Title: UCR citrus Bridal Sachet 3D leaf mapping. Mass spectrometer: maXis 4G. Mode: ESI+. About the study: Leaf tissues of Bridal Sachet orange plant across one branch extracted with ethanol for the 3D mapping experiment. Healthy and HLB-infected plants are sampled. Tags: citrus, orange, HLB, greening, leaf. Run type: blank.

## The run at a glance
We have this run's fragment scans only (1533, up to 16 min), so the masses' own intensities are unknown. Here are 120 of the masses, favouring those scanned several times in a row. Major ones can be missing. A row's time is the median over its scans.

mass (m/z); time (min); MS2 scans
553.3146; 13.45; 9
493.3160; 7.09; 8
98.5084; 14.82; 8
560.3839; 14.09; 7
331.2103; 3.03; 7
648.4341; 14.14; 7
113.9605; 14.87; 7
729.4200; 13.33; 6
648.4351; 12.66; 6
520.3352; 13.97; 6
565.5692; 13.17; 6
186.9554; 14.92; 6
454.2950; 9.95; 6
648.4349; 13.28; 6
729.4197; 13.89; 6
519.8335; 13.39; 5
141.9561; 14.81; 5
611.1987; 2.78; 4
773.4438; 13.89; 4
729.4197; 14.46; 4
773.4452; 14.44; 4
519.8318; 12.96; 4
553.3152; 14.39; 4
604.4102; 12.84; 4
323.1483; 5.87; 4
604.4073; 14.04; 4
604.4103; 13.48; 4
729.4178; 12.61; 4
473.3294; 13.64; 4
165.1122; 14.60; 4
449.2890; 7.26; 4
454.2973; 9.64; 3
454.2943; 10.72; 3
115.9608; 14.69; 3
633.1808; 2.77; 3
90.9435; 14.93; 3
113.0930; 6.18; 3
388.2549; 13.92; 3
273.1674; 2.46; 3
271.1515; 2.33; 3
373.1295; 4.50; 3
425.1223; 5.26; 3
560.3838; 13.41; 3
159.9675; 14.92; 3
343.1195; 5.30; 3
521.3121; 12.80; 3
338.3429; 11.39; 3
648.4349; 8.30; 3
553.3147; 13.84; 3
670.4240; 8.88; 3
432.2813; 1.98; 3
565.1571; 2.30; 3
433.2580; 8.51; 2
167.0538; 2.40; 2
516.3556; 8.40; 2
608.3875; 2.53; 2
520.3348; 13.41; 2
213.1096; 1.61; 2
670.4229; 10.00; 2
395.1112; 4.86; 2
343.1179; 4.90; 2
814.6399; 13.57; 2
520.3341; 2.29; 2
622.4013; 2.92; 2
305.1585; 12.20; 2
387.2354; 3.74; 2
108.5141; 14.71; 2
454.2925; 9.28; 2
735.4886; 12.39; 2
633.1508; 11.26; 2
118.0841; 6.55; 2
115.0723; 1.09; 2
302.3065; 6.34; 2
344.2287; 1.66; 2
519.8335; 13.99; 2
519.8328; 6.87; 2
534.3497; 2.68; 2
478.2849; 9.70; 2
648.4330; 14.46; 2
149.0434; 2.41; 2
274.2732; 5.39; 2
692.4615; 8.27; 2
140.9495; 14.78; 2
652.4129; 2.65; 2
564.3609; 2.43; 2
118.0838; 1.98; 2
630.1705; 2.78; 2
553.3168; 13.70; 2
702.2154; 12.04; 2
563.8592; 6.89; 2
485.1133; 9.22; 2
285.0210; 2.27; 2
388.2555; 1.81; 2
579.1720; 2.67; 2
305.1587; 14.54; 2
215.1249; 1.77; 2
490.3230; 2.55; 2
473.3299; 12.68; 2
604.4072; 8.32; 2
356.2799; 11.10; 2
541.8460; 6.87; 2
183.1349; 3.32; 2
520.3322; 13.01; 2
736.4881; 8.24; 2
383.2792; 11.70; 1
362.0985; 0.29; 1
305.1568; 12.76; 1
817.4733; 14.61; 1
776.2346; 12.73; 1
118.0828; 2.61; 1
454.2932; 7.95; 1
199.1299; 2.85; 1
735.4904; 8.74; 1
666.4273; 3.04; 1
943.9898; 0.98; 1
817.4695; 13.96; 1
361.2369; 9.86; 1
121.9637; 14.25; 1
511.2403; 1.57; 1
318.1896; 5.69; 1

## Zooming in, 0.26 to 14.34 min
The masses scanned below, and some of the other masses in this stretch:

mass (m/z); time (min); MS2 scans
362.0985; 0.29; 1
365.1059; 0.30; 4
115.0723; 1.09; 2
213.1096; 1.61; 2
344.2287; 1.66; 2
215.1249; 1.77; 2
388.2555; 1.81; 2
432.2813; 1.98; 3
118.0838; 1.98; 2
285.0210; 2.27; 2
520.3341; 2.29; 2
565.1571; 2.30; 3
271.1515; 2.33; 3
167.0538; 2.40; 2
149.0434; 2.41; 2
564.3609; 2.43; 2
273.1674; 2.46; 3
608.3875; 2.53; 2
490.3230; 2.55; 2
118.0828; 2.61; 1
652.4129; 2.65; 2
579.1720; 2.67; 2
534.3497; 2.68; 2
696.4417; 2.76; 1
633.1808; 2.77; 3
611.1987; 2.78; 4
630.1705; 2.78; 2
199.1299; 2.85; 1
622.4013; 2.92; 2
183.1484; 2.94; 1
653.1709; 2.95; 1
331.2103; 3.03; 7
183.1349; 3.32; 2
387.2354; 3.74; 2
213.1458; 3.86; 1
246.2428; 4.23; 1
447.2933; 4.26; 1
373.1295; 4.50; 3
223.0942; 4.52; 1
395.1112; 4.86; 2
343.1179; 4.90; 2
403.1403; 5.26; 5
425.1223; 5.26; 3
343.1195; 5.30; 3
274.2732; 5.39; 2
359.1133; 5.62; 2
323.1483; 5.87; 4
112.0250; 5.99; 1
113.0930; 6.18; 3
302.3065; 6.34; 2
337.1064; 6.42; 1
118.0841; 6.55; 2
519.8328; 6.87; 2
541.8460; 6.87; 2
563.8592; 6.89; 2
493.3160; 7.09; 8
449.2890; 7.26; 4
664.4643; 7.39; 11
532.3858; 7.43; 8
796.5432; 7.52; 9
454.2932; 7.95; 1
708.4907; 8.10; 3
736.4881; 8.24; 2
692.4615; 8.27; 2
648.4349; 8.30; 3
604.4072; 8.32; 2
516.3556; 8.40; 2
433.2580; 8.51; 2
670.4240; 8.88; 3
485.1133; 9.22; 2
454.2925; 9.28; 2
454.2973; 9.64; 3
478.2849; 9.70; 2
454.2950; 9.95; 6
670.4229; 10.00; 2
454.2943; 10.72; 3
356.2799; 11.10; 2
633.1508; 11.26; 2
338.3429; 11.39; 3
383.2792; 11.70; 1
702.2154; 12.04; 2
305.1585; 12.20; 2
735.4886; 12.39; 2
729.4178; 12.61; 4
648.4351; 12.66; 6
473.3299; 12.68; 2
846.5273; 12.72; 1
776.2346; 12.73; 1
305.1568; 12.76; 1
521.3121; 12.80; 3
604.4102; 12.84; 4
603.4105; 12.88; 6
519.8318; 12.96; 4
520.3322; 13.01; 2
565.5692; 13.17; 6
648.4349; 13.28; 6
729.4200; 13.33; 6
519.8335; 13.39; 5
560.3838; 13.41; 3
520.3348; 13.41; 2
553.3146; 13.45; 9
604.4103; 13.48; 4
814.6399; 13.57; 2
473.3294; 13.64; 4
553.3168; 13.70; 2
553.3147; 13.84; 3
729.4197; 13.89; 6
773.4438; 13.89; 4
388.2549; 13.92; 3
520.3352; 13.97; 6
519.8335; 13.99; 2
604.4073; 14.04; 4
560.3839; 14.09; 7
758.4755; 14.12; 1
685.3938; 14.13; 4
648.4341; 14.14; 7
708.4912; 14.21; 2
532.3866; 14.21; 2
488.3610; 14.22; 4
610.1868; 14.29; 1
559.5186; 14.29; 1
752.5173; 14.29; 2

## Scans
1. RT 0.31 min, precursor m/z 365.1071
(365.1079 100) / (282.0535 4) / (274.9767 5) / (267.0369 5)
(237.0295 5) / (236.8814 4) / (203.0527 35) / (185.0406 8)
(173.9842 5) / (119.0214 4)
The ion is C12H22NaO11+. Likely class: Organooxygen compounds.
Fragment ions: 365.1079 C12H22NaO11+ (precursor) | 203.0527 C6H12NaO6+ | 185.0406 C6H10NaO5+

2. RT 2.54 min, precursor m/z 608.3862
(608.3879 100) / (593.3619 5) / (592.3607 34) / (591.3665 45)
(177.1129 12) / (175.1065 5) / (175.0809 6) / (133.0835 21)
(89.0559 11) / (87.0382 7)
Ion formula probably C26H58NO14+. This scan alone may not settle the call.

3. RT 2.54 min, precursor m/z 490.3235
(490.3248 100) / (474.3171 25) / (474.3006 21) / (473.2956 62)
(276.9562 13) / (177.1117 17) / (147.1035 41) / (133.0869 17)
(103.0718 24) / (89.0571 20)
Ion formula probably C21H48NO11+.

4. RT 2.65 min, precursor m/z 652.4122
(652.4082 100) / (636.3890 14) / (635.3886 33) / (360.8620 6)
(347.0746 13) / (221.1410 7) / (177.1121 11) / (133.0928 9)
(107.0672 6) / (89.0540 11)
Ion formula probably C28H62NO15+. This scan alone may not settle the call.

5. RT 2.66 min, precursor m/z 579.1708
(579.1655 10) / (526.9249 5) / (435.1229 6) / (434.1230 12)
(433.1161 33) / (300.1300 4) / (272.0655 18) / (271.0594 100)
Ion C27H31O14+, likely [M+H]+ of C27H30O14; structure open. This scan alone may not settle the call.
Fragment ions: 579.1655 C27H31O14+ (precursor) | 435.1229 C21H23O10+ | 271.0594 C15H11O5+

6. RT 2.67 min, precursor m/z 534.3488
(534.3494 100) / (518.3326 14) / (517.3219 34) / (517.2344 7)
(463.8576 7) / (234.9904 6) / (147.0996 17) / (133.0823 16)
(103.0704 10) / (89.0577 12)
Ion C23H52NO12+, likely [M+NH4]+ of C23H48O12; structure open.

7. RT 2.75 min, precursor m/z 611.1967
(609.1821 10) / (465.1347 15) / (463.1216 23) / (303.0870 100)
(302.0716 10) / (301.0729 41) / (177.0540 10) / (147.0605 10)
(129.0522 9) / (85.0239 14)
Tentatively Hesperidin, COc1ccc(C2CC(=O)c3c(O)cc(OC4OC(COC5OC(C)C(O)C(O)C5O)C(O)C(O)C4O)cc3O2)cc1O or a related isomer (C28H34O15, [M+H]+). Likely class: Flavonoids.
Fragment ions: 465.1347 C22H25O11+ | 463.1216 C22H23O11+ | 303.0870 C16H15O6+ | 301.0729 C9H17O11+ | 177.0540 C10H9O3+

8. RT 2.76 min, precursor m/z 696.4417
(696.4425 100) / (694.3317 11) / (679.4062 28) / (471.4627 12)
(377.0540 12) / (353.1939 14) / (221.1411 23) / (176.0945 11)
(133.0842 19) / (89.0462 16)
The ion is C30H66NO16+. This scan alone may not settle the call.

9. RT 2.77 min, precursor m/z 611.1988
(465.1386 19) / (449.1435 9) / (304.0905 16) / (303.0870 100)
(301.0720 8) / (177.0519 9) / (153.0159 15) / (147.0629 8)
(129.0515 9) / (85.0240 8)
Formula C28H34O15, ion [M+H]+. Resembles Hesperidin (COc1ccc(C2CC(=O)c3c(O)cc(OC4OC(COC5OC(C)C(O)C(O)C5O)C(O)C(O)C4O)cc3O2)cc1O) but not peak for peak; possibly an isomer. The spectrum does not separate it from 7-[(2-O-alpha-L-Rhamnopyranosyl-beta-D-glucopyranosyl)oxy]-4',5-dihydroxy-3'-methoxyflavanone (COc1cc(C2CC(=O)c3c(O)cc(OC4OC(CO)C(O)C(O)C4OC4OC(C)C(O)C(O)C4O)cc3O2)ccc1O). Compound class: Phenylpropanoids and polyketides > Flavonoids.
Fragment ions: 465.1386 C22H25O11+ | 449.1435 C22H25O10+ | 303.0870 C16H15O6+

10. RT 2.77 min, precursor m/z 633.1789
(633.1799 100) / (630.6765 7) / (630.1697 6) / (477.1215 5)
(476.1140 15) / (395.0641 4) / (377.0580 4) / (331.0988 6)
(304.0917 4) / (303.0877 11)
Comes out with scan 7, and the two masses fit one molecule, C28H34O15, as [M+H]+ there and [M+Na]+ here. So this ion is probably C28H34NaO15+.
Fragment ions: 633.1799 C28H34NaO15+ (precursor) | 303.0877 C16H15O6+
Chance of each structure for C28H34O15 [M+Na]+: Hesperidin, COc1ccc(C2CC(=O)c3c(O)cc(OC4OC(COC5OC(C)C(O)C(O)C5O)C(O)C(O)C4O)cc3O2)cc1O: 0.10 | Clematin, COc1cc(C2CC(=O)c3c(O)cc(OC4OC(COC5OC(C)C(O)C(O)C5O)C(O)C(O)C4O)cc3O2)ccc1O: 0.06 | COc1cc(C2CC(=O)c3c(O)cc(OC4OC(CO)C(O)C(O)C4OC4OC(C)C(O)C(O)C4O)cc3O2)ccc1O: 0.04 | Neohesperidin, COc1ccc(C2CC(=O)c3c(O)cc(OC4OC(CO)C(O)C(O)C4OC4OC(C)C(O)C(O)C4O)cc3O2)cc1O: 0.04 | something else: 0.76

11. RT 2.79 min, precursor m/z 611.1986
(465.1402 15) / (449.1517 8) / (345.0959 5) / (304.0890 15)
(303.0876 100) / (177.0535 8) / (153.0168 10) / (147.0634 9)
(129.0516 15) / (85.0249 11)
[M+H]+ of C28H34O15. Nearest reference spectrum Hesperidin, COc1ccc(C2CC(=O)c3c(O)cc(OC4OC(COC5OC(C)C(O)C(O)C5O)C(O)C(O)C4O)cc3O2)cc1O; the fit is partial, so an isomer is as likely. Alternative with the same formula: Neohesperidin (COc1ccc(C2CC(=O)c3c(O)cc(OC4OC(CO)C(O)C(O)C4OC4OC(C)C(O)C(O)C4O)cc3O2)cc1O). (Phenylpropanoids and polyketides / Flavonoids).
Fragment ions: 465.1402 C22H25O11+ | 345.0959 C18H17O7+ | 303.0876 C16H15O6+ | 177.0535 C10H9O3+ | 153.0168 C7H5O4+ | 147.0634 C6H11O4+

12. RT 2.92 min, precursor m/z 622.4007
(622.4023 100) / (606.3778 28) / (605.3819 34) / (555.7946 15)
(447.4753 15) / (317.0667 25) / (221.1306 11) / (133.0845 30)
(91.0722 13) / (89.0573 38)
Ion formula probably C27H60NO14+. This scan alone may not settle the call.

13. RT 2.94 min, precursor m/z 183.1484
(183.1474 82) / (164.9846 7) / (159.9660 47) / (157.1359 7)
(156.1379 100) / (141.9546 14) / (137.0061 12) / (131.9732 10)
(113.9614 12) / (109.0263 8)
Ion C10H19N2O+, likely [M+H]+ of C10H18N2O; structure open.
Fragment ions: 183.1474 C10H19N2O+ (precursor) | 156.1379 C9H18NO+

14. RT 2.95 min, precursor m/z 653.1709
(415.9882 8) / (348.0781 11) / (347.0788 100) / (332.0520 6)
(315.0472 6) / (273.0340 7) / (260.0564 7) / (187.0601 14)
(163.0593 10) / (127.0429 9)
Ion formula probably C29H33O17+.
Fragment ions: 347.0788 C10H19O13+ | 315.0472 C16H11O7+ | 187.0601 C8H11O5+ | 163.0593 C6H11O5+

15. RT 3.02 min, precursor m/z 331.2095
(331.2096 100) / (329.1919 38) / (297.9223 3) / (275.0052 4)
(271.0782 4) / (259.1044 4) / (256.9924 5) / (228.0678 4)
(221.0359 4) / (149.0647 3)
Ion formula probably C15H32NaO6+. Another ion of the same compound would help confirm this.

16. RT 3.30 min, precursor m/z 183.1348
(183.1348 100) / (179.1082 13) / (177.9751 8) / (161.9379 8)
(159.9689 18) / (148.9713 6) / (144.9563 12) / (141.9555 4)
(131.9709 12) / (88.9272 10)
Ion formula probably C9H20NaO2+. Another ion of the same compound would help confirm this.

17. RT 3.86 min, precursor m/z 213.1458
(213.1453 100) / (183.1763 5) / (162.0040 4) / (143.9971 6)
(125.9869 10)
The ion is C10H22NaO3+. Another ion of the same compound would help confirm this.

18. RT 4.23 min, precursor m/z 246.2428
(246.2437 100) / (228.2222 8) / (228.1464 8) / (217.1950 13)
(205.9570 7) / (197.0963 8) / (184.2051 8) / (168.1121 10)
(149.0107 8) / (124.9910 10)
Ion formula probably C14H32NO2+. This scan alone may not settle the call.

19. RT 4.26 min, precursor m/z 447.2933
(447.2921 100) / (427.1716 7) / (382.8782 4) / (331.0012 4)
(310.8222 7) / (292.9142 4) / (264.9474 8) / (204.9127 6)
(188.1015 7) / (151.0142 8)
Ion formula probably C21H44NaO8+. Another ion of the same compound would help confirm this.

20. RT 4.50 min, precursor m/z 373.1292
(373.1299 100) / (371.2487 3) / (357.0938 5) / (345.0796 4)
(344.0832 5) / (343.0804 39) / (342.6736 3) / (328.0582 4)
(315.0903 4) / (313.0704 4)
Ion formula probably C20H21O7+.
Fragment ions: 373.1299 C20H21O7+ (precursor) | 357.0938 C19H17O7+ | 343.0804 C18H15O7+ | 313.0704 C17H13O6+

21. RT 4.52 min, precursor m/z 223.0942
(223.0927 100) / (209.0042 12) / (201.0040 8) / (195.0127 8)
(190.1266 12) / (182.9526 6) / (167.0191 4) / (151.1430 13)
The ion is C10H16NaO4+. Another ion of the same compound would help confirm this.

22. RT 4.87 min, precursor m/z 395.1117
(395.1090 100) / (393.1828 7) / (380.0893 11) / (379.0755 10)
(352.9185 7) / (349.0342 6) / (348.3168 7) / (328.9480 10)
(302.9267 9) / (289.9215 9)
The ion is C20H20NaO7+. This scan alone may not settle the call.

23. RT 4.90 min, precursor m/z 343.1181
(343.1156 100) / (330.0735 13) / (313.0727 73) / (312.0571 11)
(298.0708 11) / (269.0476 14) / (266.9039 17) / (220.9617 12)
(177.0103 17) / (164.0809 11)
The ion is C19H19O6+. This scan alone may not settle the call.

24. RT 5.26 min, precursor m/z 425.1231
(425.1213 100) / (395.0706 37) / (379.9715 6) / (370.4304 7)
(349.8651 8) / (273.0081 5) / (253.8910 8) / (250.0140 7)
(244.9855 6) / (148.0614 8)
The ion is C21H22NaO8+. This scan alone may not settle the call.

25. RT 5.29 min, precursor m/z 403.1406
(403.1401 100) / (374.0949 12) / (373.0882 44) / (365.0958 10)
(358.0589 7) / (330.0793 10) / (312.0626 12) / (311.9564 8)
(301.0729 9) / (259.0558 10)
Tentatively Nobiletin, COc1ccc(-c2cc(=O)c3c(OC)c(OC)c(OC)c(OC)c3o2)cc1OC or a related isomer (C21H22O8, [M+H]+).

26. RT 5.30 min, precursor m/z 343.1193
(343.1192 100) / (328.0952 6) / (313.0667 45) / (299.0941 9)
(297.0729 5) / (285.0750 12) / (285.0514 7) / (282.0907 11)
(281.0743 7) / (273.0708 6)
Tentatively Scutellarein tetramethyl ether, COc1ccc(-c2cc(=O)c3c(OC)c(OC)c(OC)cc3o2)cc1 or a related isomer (C19H18O6, [M+H]+). Likely class: Flavonoids.
Fragment ions: 343.1192 C19H19O6+ (precursor) | 313.0667 C17H13O6+ | 297.0729 C17H13O5+ | 285.0750 C16H13O5+
Chance of each structure for C19H18O6 [M+H]+: Scutellarein tetramethyl ether, COc1ccc(-c2cc(=O)c3c(OC)c(OC)c(OC)cc3o2)cc1: 0.21 | something else: 0.79

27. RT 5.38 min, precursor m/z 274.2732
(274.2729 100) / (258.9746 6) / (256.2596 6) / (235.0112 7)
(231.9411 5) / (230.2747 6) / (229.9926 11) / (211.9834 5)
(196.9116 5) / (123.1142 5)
The ion is C16H36NO2+. This scan alone may not settle the call.

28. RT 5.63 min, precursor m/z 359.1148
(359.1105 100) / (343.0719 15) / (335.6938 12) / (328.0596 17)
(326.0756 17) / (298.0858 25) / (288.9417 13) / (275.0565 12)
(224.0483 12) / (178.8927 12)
The ion is C19H19O7+. This scan alone may not settle the call.

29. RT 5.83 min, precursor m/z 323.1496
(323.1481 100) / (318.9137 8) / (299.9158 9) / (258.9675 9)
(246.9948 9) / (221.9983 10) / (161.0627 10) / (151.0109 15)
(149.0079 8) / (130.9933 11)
The ion is C15H24NaO6+. Another ion of the same compound would help confirm this.

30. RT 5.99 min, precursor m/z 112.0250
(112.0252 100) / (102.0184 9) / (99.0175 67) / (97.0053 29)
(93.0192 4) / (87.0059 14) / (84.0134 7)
By mass alone: 99.0175 C3H3N2O2+.

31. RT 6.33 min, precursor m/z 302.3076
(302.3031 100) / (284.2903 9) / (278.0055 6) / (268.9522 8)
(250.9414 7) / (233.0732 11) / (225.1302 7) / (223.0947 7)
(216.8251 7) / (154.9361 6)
Ion formula probably C18H40NO2+. This scan alone may not settle the call.

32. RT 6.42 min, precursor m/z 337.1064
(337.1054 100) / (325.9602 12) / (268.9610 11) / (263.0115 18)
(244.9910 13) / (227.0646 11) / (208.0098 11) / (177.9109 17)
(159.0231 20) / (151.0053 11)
Ion formula probably C18H18NaO5+. Another ion of the same compound would help confirm this.

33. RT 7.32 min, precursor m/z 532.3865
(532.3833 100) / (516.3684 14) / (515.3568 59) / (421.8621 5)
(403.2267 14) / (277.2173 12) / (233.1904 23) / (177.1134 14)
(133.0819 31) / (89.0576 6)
The ion is C28H54NO8+. Likely class: Benzene and substituted derivatives.
Fragment ions: 532.3833 C28H54NO8+ (precursor) | 515.3568 C28H51O8+ | 277.2173 C18H29O2+

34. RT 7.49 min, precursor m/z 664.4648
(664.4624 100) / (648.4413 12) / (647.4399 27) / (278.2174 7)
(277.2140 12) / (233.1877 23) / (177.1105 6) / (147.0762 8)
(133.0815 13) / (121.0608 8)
The ion is C34H66NO11+. Another ion of the same compound would help confirm this.
Fragment ions: 664.4624 C34H66NO11+ (precursor) | 647.4399 C34H63O11+ | 277.2140 C18H29O2+

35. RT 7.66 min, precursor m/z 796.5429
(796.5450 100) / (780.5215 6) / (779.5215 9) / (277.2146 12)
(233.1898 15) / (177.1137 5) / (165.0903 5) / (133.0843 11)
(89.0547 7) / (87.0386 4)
The ion is C40H78NO14+.
Fragment ions: 796.5450 C40H78NO14+ (precursor) | 277.2146 C18H29O2+

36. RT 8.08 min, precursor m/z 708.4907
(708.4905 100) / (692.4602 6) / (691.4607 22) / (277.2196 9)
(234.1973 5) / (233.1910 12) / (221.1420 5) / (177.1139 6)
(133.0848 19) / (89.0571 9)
The ion is C36H70NO12+.
Fragment ions: 708.4905 C36H70NO12+ (precursor) | 692.4602 C35H66NO12+ | 691.4607 C36H67O12+

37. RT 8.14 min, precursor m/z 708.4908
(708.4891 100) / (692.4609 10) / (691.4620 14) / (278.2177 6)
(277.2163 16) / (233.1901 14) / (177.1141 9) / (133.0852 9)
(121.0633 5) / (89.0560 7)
The ion is C36H70NO12+.
Fragment ions: 708.4891 C36H70NO12+ (precursor) | 692.4609 C35H66NO12+ | 691.4620 C36H67O12+ | 277.2163 C18H29O2+

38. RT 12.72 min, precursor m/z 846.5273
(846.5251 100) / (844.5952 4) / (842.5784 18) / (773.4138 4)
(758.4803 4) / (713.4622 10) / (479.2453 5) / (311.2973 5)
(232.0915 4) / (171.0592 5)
The ion is C36H80NO20+. Another ion of the same compound would help confirm this.

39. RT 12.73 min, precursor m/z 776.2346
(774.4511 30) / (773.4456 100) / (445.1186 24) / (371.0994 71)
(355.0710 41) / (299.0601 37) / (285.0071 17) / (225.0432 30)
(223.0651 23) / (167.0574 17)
Reads as siloxane background ion.

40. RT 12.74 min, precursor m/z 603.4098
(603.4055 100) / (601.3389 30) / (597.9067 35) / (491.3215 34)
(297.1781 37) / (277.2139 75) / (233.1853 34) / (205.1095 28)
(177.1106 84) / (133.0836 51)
Ion formula probably C32H59O10+. This scan alone may not settle the call. Some main peaks are unassigned, so the spectrum may be mixed.

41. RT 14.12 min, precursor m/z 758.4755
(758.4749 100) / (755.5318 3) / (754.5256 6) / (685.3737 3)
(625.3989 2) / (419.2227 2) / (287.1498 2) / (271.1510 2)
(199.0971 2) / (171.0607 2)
Ion formula probably C32H72NO18+. Another ion of the same compound would help confirm this.

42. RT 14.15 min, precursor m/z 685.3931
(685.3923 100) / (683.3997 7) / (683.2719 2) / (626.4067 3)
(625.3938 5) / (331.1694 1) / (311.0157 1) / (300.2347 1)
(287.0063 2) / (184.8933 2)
The ion is C34H62KO11+. Another ion of the same compound would help confirm this.

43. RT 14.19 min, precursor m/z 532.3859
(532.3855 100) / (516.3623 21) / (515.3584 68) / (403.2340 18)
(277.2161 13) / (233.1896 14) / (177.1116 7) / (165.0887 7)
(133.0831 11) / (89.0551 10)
[M+NH4]+ of C28H50O8, probably CC(C)(C)CC(C)(C)c1ccc(OCCOCCOCCOCCOCCOCCOCCO)cc1. Likely class: Benzene and substituted derivatives.
Fragment ions: 532.3855 C28H54NO8+ (precursor) | 515.3584 C28H51O8+ | 403.2340 C20H35O8+ (*c1ccc(OCCOCCOCCOCCOCCOCCOCCO)cc1) | 277.2161 C18H29O2+ (*CCOCCOc1ccc(C(C)(C)CC(C)(C)C)cc1)
Chance of each structure for C28H50O8 [M+NH4]+: CC(C)(C)CC(C)(C)c1ccc(OCCOCCOCCOCCOCCOCCOCCO)cc1: 0.76 | CCCCCC(C)(C)c1ccc(OCCOCCOCCOCCOCCOCCOCCO)cc1: 0.04 | something else: 0.20

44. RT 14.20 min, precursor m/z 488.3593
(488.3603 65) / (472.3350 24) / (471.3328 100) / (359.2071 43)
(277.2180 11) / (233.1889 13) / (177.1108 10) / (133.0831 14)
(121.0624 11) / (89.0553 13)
[M+NH4]+ of C26H46O7, probably CC(C)(C)CC(C)(C)c1ccc(OCCOCCOCCOCCOCCOCCO)cc1. Likely class: Benzene and substituted derivatives.
Fragment ions: 488.3603 C26H50NO7+ (precursor) | 471.3328 C26H47O7+ | 359.2071 C18H31O7+ (*c1ccc(OCCOCCOCCOCCOCCOCCO)cc1)
Chance of each structure for C26H46O7 [M+NH4]+: CC(C)(C)CC(C)(C)c1ccc(OCCOCCOCCOCCOCCOCCO)cc1: 0.77 | something else: 0.23

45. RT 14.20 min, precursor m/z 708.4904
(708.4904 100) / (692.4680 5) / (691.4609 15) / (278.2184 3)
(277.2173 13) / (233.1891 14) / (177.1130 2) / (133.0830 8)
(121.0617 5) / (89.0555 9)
[M+NH4]+ of C36H66O12; best candidate, uncertain: Octoxynol-11, CC(C)(C)CC(C)(C)c1ccc(OCCOCCOCCOCCOCCOCCOCCOCCOCCOCCOCCO)cc1.
Fragment ions: 708.4904 C36H70NO12+ (precursor) | 691.4609 C36H67O12+ | 277.2173 C18H29O2+
Chance of each structure for C36H66O12 [M+NH4]+: Octoxynol-11, CC(C)(C)CC(C)(C)c1ccc(OCCOCCOCCOCCOCCOCCOCCOCCOCCOCCOCCO)cc1: 0.51 | CCCCCCCCc1ccc(OCCOCCOCCOCCOCCOCCOCCOCCOCCOCCOCCO)cc1: 0.11 | something else: 0.38

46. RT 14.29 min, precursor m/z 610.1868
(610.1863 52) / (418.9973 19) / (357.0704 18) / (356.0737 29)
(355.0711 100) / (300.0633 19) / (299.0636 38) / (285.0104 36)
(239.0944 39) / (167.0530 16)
Reads as siloxane background ion. This scan alone may not settle the call.

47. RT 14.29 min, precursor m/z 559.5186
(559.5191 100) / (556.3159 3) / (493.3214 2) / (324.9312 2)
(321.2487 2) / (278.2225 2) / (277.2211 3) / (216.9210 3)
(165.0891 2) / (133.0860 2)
Ion formula probably C34H68N2NaO2+. Another ion of the same compound would help confirm this.

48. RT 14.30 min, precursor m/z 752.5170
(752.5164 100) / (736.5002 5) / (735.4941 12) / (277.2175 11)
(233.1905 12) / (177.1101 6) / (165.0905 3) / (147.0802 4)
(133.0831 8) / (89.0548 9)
The ion is C38H74NO13+.
Fragment ions: 752.5164 C38H74NO13+ (precursor) | 277.2175 C18H29O2+ | 147.0802 C10H11O+

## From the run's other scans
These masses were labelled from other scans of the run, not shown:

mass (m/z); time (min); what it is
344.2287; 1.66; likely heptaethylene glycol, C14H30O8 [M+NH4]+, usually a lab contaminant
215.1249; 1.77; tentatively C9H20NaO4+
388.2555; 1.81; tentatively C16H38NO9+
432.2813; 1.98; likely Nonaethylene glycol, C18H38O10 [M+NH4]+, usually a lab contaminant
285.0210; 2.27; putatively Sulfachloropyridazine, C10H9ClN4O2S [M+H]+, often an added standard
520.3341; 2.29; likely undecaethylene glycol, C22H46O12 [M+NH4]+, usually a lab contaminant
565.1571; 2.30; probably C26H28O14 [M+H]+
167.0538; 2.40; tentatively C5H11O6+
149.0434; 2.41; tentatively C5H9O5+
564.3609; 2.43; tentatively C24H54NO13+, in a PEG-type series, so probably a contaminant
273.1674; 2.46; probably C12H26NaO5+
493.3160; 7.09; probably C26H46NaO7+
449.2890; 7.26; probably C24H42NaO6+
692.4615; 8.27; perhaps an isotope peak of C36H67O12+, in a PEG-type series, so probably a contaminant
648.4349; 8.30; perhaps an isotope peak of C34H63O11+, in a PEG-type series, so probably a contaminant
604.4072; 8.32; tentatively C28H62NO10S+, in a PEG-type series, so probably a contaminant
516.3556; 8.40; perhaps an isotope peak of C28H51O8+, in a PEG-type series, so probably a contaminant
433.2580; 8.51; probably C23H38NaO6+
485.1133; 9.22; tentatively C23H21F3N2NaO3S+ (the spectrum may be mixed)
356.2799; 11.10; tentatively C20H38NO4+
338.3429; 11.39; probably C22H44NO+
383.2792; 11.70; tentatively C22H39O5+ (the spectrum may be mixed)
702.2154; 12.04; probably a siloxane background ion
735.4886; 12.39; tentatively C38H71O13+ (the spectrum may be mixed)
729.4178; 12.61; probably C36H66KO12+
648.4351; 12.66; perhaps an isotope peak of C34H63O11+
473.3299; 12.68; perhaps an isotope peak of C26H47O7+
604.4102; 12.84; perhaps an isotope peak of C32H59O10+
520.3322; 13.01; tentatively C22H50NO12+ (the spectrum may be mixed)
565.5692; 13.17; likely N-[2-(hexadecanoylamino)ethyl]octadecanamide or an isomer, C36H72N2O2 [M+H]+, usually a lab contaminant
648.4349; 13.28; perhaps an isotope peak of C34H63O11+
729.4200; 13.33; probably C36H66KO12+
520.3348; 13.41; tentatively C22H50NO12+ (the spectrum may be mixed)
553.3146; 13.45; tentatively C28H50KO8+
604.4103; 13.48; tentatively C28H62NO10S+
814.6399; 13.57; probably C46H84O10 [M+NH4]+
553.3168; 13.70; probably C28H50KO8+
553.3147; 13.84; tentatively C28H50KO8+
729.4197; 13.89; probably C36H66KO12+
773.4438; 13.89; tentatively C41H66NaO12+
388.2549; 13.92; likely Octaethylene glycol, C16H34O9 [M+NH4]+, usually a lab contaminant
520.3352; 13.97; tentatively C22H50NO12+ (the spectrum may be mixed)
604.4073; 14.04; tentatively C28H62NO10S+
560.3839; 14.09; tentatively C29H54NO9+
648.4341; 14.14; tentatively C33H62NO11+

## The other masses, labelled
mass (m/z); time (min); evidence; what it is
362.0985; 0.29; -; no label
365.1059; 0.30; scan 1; C12H22NaO11+
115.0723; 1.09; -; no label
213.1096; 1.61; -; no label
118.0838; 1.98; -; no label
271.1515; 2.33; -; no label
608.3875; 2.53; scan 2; tentatively C26H58NO14+, in a PEG-type series, so probably a contaminant
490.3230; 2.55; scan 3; tentatively C21H48NO11+
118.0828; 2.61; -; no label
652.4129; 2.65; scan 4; tentatively C28H62NO15+, in a PEG-type series, so probably a contaminant
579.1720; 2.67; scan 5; probably C27H30O14 [M+H]+
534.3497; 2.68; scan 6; probably C23H48O12 [M+NH4]+
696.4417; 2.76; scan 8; probably C30H66NO16+, in a PEG-type series, so probably a contaminant
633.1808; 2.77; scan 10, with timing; probably [M+Na]+ of the molecule that gives 611.1987 (tentatively Hesperidin or an isomer)
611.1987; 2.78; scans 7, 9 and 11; tentatively Hesperidin or an isomer, C28H34O15 [M+H]+
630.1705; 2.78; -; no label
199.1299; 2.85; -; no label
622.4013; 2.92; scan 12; tentatively C27H60NO14+
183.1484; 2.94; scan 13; probably C10H18N2O [M+H]+
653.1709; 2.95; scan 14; tentatively C29H33O17+
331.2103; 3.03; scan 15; tentatively C15H32NaO6+
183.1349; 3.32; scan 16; tentatively C9H20NaO2+
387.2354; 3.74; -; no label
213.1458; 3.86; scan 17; probably C10H22NaO3+
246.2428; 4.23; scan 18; tentatively C14H32NO2+
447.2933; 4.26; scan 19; tentatively C21H44NaO8+
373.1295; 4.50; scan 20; tentatively C20H21O7+
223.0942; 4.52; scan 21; probably C10H16NaO4+
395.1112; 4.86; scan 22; probably C20H20NaO7+
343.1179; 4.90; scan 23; probably C19H19O6+
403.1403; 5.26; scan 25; tentatively Nobiletin or an isomer, C21H22O8 [M+H]+
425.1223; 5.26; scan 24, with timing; probably [M+Na]+ of the molecule that gives 403.1403 (tentatively Nobiletin or an isomer)
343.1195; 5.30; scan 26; tentatively Scutellarein tetramethyl ether or an isomer, C19H18O6 [M+H]+
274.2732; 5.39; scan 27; probably C16H36NO2+
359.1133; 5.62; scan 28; probably C19H19O7+
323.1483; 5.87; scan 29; probably C15H24NaO6+
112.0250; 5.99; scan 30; no label
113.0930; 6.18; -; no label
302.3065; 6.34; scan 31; tentatively C18H40NO2+
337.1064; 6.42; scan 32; tentatively C18H18NaO5+
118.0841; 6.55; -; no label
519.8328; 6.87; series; likely an ethoxylated polymer, one of a series 44.026 Da apart in neutral mass
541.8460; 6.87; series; likely an ethoxylated polymer, one of a series 44.026 Da apart in neutral mass
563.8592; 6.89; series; likely an ethoxylated polymer, one of a series 44.026 Da apart in neutral mass
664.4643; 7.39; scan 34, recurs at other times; probably C34H66NO11+ (perhaps background, or a peak's tail)
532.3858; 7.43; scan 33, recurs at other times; C28H54NO8+ (perhaps background, or a peak's tail)
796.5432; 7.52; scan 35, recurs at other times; C40H78NO14+ (perhaps background, or a peak's tail)
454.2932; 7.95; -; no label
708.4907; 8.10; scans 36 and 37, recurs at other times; C36H70NO12+ (perhaps background, or a peak's tail)
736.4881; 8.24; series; likely an ethoxylated polymer, one of a series 44.026 Da apart in neutral mass
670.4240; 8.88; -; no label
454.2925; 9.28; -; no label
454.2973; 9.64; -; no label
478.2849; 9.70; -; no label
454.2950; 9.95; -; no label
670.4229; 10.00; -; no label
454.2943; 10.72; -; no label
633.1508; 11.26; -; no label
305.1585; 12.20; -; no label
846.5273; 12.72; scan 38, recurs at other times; probably C36H80NO20+ (perhaps background, or a peak's tail)
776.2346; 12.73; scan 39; probably a siloxane background ion
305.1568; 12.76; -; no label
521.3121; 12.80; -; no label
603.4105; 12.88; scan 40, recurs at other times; tentatively C32H59O10+ (the spectrum may be mixed) (perhaps background, or a peak's tail)
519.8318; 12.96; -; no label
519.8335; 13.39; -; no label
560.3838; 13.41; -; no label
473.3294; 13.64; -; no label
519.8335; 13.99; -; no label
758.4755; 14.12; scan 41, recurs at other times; tentatively C32H72NO18+ (perhaps background, or a peak's tail)
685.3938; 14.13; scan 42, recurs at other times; probably C34H62KO11+ (perhaps background, or a peak's tail)
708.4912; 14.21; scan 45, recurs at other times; tentatively Octoxynol-11, C36H66O12 [M+NH4]+, usually a lab contaminant (perhaps background, or a peak's tail)
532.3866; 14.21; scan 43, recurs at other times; likely CC(C)(C)CC(C)(C)c1ccc(OCCOCCOCCOCCOCCOCCOCCO)cc1, C28H50O8 [M+NH4]+, usually a lab contaminant (perhaps background, or a peak's tail)
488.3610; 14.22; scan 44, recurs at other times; likely CC(C)(C)CC(C)(C)c1ccc(OCCOCCOCCOCCOCCOCCO)cc1, C26H46O7 [M+NH4]+, usually a lab contaminant (perhaps background, or a peak's tail)
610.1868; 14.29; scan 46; probably a siloxane background ion
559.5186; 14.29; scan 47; tentatively C34H68N2NaO2+
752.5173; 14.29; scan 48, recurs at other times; C38H74NO13+ (perhaps background, or a peak's tail)

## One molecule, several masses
- At 2.78 min, 2 masses probably come from one molecule, tentatively Hesperidin or an isomer (C28H34O15): 611.1987 [M+H]+ and 633.1808 [M+Na]+.
- At 5.26 min, 2 masses probably come from one molecule, tentatively Nobiletin or an isomer (C21H22O8): 403.1403 [M+H]+ and 425.1223 [M+Na]+.